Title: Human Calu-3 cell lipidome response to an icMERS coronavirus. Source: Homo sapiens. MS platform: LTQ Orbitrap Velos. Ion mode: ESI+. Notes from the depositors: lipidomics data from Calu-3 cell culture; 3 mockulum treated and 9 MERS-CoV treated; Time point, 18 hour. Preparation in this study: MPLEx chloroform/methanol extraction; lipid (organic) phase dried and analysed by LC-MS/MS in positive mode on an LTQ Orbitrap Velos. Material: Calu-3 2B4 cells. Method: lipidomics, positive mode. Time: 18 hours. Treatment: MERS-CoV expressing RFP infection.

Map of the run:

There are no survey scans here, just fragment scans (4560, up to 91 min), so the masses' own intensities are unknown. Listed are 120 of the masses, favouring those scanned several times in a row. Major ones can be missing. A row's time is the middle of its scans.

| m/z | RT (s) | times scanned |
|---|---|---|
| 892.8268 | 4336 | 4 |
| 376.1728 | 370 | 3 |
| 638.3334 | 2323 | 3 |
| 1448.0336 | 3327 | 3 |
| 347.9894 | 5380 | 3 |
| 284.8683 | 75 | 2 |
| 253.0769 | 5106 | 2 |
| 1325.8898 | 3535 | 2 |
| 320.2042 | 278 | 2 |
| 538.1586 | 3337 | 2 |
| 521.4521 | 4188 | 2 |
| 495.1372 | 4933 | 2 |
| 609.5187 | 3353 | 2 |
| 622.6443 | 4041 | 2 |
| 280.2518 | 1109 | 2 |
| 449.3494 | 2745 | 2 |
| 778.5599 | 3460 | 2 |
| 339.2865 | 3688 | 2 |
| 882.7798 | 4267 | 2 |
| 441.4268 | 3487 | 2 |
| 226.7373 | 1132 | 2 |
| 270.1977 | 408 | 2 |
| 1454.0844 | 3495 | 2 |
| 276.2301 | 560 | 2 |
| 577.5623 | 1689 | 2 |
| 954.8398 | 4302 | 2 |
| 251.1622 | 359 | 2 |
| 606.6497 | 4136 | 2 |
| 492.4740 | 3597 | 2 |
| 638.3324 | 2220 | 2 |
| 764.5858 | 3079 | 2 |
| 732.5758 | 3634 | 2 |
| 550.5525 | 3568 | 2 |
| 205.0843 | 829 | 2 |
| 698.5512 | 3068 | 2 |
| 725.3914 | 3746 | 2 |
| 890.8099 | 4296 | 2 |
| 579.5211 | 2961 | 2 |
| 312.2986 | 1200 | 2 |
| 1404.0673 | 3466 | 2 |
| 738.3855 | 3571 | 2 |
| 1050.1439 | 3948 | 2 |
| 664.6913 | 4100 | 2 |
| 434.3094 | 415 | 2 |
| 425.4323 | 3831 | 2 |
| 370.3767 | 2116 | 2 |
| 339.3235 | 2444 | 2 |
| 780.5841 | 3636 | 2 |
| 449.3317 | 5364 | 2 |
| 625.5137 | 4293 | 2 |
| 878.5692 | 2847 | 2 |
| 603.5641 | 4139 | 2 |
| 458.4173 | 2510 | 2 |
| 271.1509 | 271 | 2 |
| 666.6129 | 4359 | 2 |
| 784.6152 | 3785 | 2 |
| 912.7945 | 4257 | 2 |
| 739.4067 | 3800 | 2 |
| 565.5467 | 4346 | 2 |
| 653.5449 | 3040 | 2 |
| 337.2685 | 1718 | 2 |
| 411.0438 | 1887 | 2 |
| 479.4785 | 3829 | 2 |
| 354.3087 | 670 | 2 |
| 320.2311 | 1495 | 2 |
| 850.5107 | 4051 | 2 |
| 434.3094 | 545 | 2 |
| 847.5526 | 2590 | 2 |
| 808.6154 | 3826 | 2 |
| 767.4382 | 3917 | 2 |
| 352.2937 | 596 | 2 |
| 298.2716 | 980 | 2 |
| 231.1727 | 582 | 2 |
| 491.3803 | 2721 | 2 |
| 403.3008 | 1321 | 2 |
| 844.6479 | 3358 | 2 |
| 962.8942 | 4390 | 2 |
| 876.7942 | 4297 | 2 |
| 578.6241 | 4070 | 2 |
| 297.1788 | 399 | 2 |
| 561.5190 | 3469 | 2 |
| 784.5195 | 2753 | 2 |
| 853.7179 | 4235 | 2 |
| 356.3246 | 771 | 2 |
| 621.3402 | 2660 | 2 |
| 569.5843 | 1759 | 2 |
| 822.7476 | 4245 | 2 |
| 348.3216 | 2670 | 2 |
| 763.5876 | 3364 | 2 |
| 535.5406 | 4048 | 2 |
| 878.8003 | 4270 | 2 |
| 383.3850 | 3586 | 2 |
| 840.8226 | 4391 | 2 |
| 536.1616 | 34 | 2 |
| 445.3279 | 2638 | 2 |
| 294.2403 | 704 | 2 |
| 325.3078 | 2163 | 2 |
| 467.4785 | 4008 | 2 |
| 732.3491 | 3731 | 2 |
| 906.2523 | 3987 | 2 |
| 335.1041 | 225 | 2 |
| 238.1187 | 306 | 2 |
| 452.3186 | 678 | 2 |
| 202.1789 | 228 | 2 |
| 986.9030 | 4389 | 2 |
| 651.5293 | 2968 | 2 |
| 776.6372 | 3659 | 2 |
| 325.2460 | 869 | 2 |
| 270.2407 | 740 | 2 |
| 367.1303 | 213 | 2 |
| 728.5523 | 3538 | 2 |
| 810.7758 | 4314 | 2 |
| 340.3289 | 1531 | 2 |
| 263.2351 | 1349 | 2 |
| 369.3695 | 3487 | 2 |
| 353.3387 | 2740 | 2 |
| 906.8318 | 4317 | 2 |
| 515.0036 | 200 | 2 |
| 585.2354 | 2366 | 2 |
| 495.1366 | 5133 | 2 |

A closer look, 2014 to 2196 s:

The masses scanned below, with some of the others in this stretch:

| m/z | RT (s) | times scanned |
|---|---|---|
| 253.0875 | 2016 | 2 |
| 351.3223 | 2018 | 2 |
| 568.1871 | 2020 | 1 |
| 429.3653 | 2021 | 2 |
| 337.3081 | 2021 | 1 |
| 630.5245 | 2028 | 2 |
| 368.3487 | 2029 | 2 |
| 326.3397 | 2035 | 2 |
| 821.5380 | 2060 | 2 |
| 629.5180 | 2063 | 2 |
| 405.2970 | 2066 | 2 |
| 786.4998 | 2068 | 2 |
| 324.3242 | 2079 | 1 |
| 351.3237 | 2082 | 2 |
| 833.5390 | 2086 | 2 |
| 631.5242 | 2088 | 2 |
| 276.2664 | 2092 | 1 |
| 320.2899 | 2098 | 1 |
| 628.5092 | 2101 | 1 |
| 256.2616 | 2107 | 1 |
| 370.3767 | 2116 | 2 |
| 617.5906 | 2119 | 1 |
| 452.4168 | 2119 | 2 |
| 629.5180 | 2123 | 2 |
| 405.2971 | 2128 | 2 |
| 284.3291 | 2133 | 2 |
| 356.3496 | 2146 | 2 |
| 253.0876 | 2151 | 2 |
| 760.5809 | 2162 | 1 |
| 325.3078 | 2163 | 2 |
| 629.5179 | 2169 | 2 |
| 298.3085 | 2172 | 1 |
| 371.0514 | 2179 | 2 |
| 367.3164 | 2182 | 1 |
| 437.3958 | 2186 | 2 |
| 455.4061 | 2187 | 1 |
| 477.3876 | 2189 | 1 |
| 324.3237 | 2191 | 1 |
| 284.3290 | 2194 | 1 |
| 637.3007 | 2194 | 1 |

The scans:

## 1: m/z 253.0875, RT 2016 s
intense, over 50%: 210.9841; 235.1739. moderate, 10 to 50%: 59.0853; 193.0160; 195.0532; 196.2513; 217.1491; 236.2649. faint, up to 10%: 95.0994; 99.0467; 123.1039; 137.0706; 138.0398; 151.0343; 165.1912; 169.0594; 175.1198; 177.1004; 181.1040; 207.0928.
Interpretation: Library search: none. Formula: undetermined. Low-mass fragments fit 169.0594 C7H9N2O3+, 59.0853 C4H11+.

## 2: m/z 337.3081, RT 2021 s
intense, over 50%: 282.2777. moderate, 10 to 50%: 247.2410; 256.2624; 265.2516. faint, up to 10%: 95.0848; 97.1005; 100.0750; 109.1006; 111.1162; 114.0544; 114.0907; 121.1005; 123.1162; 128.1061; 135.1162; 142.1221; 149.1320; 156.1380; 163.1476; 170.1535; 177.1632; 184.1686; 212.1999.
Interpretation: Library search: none. Formula: undetermined. Low-mass fragments fit 149.1320 C11H17+, 135.1162 C10H15+, 121.1005 C9H13+, 114.0907 C6H12NO+, 111.1162 C8H15+, 109.1006 C8H13+, 97.1005 C7H13+, 95.0848 C7H11+.

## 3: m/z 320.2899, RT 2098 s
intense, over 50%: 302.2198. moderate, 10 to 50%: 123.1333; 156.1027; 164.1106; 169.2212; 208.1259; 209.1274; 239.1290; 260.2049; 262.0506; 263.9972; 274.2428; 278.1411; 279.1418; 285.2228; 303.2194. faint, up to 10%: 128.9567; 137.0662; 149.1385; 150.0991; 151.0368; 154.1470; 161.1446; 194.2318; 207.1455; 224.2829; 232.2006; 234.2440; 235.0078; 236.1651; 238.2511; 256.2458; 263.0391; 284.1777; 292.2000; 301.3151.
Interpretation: Best ion formula, uncertain: C19H39NNaO+. Another ion of the same compound would help confirm this. Some main peaks are unassigned, so the spectrum may be mixed.

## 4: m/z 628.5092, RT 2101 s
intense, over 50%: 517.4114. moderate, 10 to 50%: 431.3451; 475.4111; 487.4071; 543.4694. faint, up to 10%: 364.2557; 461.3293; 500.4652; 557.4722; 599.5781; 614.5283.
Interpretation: Reads as inorganic or metal-containing ion. This scan alone may not settle the call.

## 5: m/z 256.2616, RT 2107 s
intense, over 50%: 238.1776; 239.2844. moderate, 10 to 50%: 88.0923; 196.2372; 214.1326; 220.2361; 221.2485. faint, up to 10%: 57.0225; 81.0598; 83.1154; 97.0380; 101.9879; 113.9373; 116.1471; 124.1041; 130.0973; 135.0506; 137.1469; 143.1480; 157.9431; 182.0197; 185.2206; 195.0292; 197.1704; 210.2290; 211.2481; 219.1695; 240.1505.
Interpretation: Best ion formula, uncertain: C16H34NO+. Some main peaks are unassigned, so the spectrum may be mixed.

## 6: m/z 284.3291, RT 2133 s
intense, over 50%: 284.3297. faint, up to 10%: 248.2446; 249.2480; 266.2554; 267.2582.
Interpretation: Best ion formula, uncertain: C19H42N+. This scan alone may not settle the call.

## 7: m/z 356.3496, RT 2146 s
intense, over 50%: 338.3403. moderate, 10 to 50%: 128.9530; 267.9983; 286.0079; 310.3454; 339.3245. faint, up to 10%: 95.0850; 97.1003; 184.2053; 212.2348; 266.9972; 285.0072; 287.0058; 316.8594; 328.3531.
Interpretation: C22H46NO2+; most likely C22H45NO2 as [M+H]+. No structure assigned.
Assigned peaks: 95.0850 = C7H11+; 184.2053 = C12H26N+ loss of C10H20O2; 310.3454 = C21H44N+ loss of CH2O2; 338.3403 = C22H44NO+ loss of H2O; 339.3245 = C22H43O2+ loss of NH3

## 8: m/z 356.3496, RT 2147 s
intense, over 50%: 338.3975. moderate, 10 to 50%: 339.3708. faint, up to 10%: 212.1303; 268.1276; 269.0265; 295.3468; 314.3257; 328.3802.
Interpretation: Best ion formula, uncertain: C22H46NO2+. Some main peaks are unassigned, so the spectrum may be mixed.

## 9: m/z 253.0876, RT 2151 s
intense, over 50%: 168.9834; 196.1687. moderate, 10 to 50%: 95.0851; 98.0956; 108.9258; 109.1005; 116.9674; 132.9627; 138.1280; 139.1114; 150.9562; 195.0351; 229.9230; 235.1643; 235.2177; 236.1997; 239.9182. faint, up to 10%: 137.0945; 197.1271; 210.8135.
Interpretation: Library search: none. Formula: undetermined. Low-mass fragments fit 139.1114 C9H15O+, 109.1005 C8H13+, 95.0851 C7H11+.

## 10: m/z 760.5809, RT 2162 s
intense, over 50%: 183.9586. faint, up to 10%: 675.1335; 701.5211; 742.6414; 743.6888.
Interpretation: Best ion formula, uncertain: C42H83NO8P+. This scan alone may not settle the call. Some main peaks are unassigned, so the spectrum may be mixed.

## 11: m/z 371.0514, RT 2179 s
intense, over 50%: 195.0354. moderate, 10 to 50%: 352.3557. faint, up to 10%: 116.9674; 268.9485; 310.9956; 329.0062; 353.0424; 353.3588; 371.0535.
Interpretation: Reads as metal adduct ion.

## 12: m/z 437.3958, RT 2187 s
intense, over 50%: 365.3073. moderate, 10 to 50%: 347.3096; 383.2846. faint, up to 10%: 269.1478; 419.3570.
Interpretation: Best ion formula, uncertain: C28H53O3+. This scan alone may not settle the call.

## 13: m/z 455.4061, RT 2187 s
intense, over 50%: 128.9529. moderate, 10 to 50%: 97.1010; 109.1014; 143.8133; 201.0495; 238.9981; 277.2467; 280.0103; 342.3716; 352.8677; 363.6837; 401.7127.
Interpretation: Best ion formula, uncertain: C28H55O4+.

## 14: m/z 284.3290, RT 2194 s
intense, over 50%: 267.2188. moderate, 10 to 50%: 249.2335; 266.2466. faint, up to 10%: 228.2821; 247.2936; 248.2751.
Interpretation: Best ion formula, uncertain: C19H42N+. Some main peaks are unassigned, so the spectrum may be mixed.

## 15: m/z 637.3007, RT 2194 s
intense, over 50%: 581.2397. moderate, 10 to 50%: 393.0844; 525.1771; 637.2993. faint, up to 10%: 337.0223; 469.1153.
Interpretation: Tentatively CC(C)(C)c1ccc(OP2(=O)OCC3(CO2)COP(=O)(Oc2ccc(C(C)(C)C)cc2C(C)(C)C)OC3)c(C(C)(C)C)c1 (C33H50O8P2, [M+H]+). This scan alone may not settle the call.
Assigned peaks: 337.0223 = C11H15O8P2+; 393.0844 = C15H23O8P2+; 469.1153 = C21H27O8P2+ loss of C12H24; 525.1771 = C25H35O8P2+ loss of C8H16; 581.2397 = C29H43O8P2+ loss of C4H8; 637.2993 = C33H51O8P2+ precursor
Ranked candidates for C33H50O8P2 [M+H]+: 0.60 CC(C)(C)c1ccc(OP2(=O)OCC3(CO2)COP(=O)(Oc2ccc(C(C)(C)C)cc2C(C)(C)C)OC3)c(C(C)(C)C)c1; 0.40 not listed

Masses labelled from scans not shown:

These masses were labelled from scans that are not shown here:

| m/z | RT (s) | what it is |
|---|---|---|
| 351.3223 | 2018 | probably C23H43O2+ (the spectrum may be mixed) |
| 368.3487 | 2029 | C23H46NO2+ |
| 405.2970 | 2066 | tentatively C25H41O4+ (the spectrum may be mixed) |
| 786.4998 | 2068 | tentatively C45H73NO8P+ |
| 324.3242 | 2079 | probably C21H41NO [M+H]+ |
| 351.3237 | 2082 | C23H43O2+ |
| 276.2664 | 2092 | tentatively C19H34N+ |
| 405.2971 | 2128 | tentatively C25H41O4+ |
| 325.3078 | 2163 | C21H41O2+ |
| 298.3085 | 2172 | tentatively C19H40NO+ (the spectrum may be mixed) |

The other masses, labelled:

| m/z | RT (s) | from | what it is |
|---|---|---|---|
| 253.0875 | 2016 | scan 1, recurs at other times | unassigned (perhaps background, or a peak's tail) |
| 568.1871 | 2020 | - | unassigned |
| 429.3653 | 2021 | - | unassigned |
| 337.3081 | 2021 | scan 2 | unassigned |
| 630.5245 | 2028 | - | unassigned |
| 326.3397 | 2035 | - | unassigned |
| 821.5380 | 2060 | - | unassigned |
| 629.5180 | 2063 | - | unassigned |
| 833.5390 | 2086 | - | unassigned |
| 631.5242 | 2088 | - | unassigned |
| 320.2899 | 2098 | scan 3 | tentatively C19H39NNaO+ (the spectrum may be mixed) |
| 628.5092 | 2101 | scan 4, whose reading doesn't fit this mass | unassigned |
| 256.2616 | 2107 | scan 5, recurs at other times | tentatively C16H34NO+ (the spectrum may be mixed) (perhaps background, or a peak's tail) |
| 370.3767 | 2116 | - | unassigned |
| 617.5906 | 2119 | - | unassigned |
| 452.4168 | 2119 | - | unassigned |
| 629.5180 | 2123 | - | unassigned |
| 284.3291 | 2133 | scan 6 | tentatively C19H42N+ |
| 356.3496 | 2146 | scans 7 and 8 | probably C22H45NO2 [M+H]+ |
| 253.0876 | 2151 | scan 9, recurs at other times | unassigned (perhaps background, or a peak's tail) |
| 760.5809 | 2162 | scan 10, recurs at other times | tentatively C42H83NO8P+ (the spectrum may be mixed) (perhaps background, or a peak's tail) |
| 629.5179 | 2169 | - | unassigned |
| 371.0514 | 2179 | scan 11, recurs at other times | probably a metal adduct ion (perhaps background, or a peak's tail) |
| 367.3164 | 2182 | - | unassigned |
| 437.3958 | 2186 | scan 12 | tentatively C28H53O3+ |
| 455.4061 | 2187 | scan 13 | tentatively C28H55O4+ |
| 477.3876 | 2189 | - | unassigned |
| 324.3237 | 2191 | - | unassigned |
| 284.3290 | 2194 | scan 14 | tentatively C19H42N+ (the spectrum may be mixed) |
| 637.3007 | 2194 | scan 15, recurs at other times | tentatively CC(C)(C)c1ccc(OP2(=O)OCC3(CO2)COP(=O)(Oc2ccc(C(C)(C)C)cc2C(C)(C)C)OC3)c(C(C)(C)C)c1, C33H50O8P2 [M+H]+, usually a lab contaminant (perhaps background, or a peak's tail) |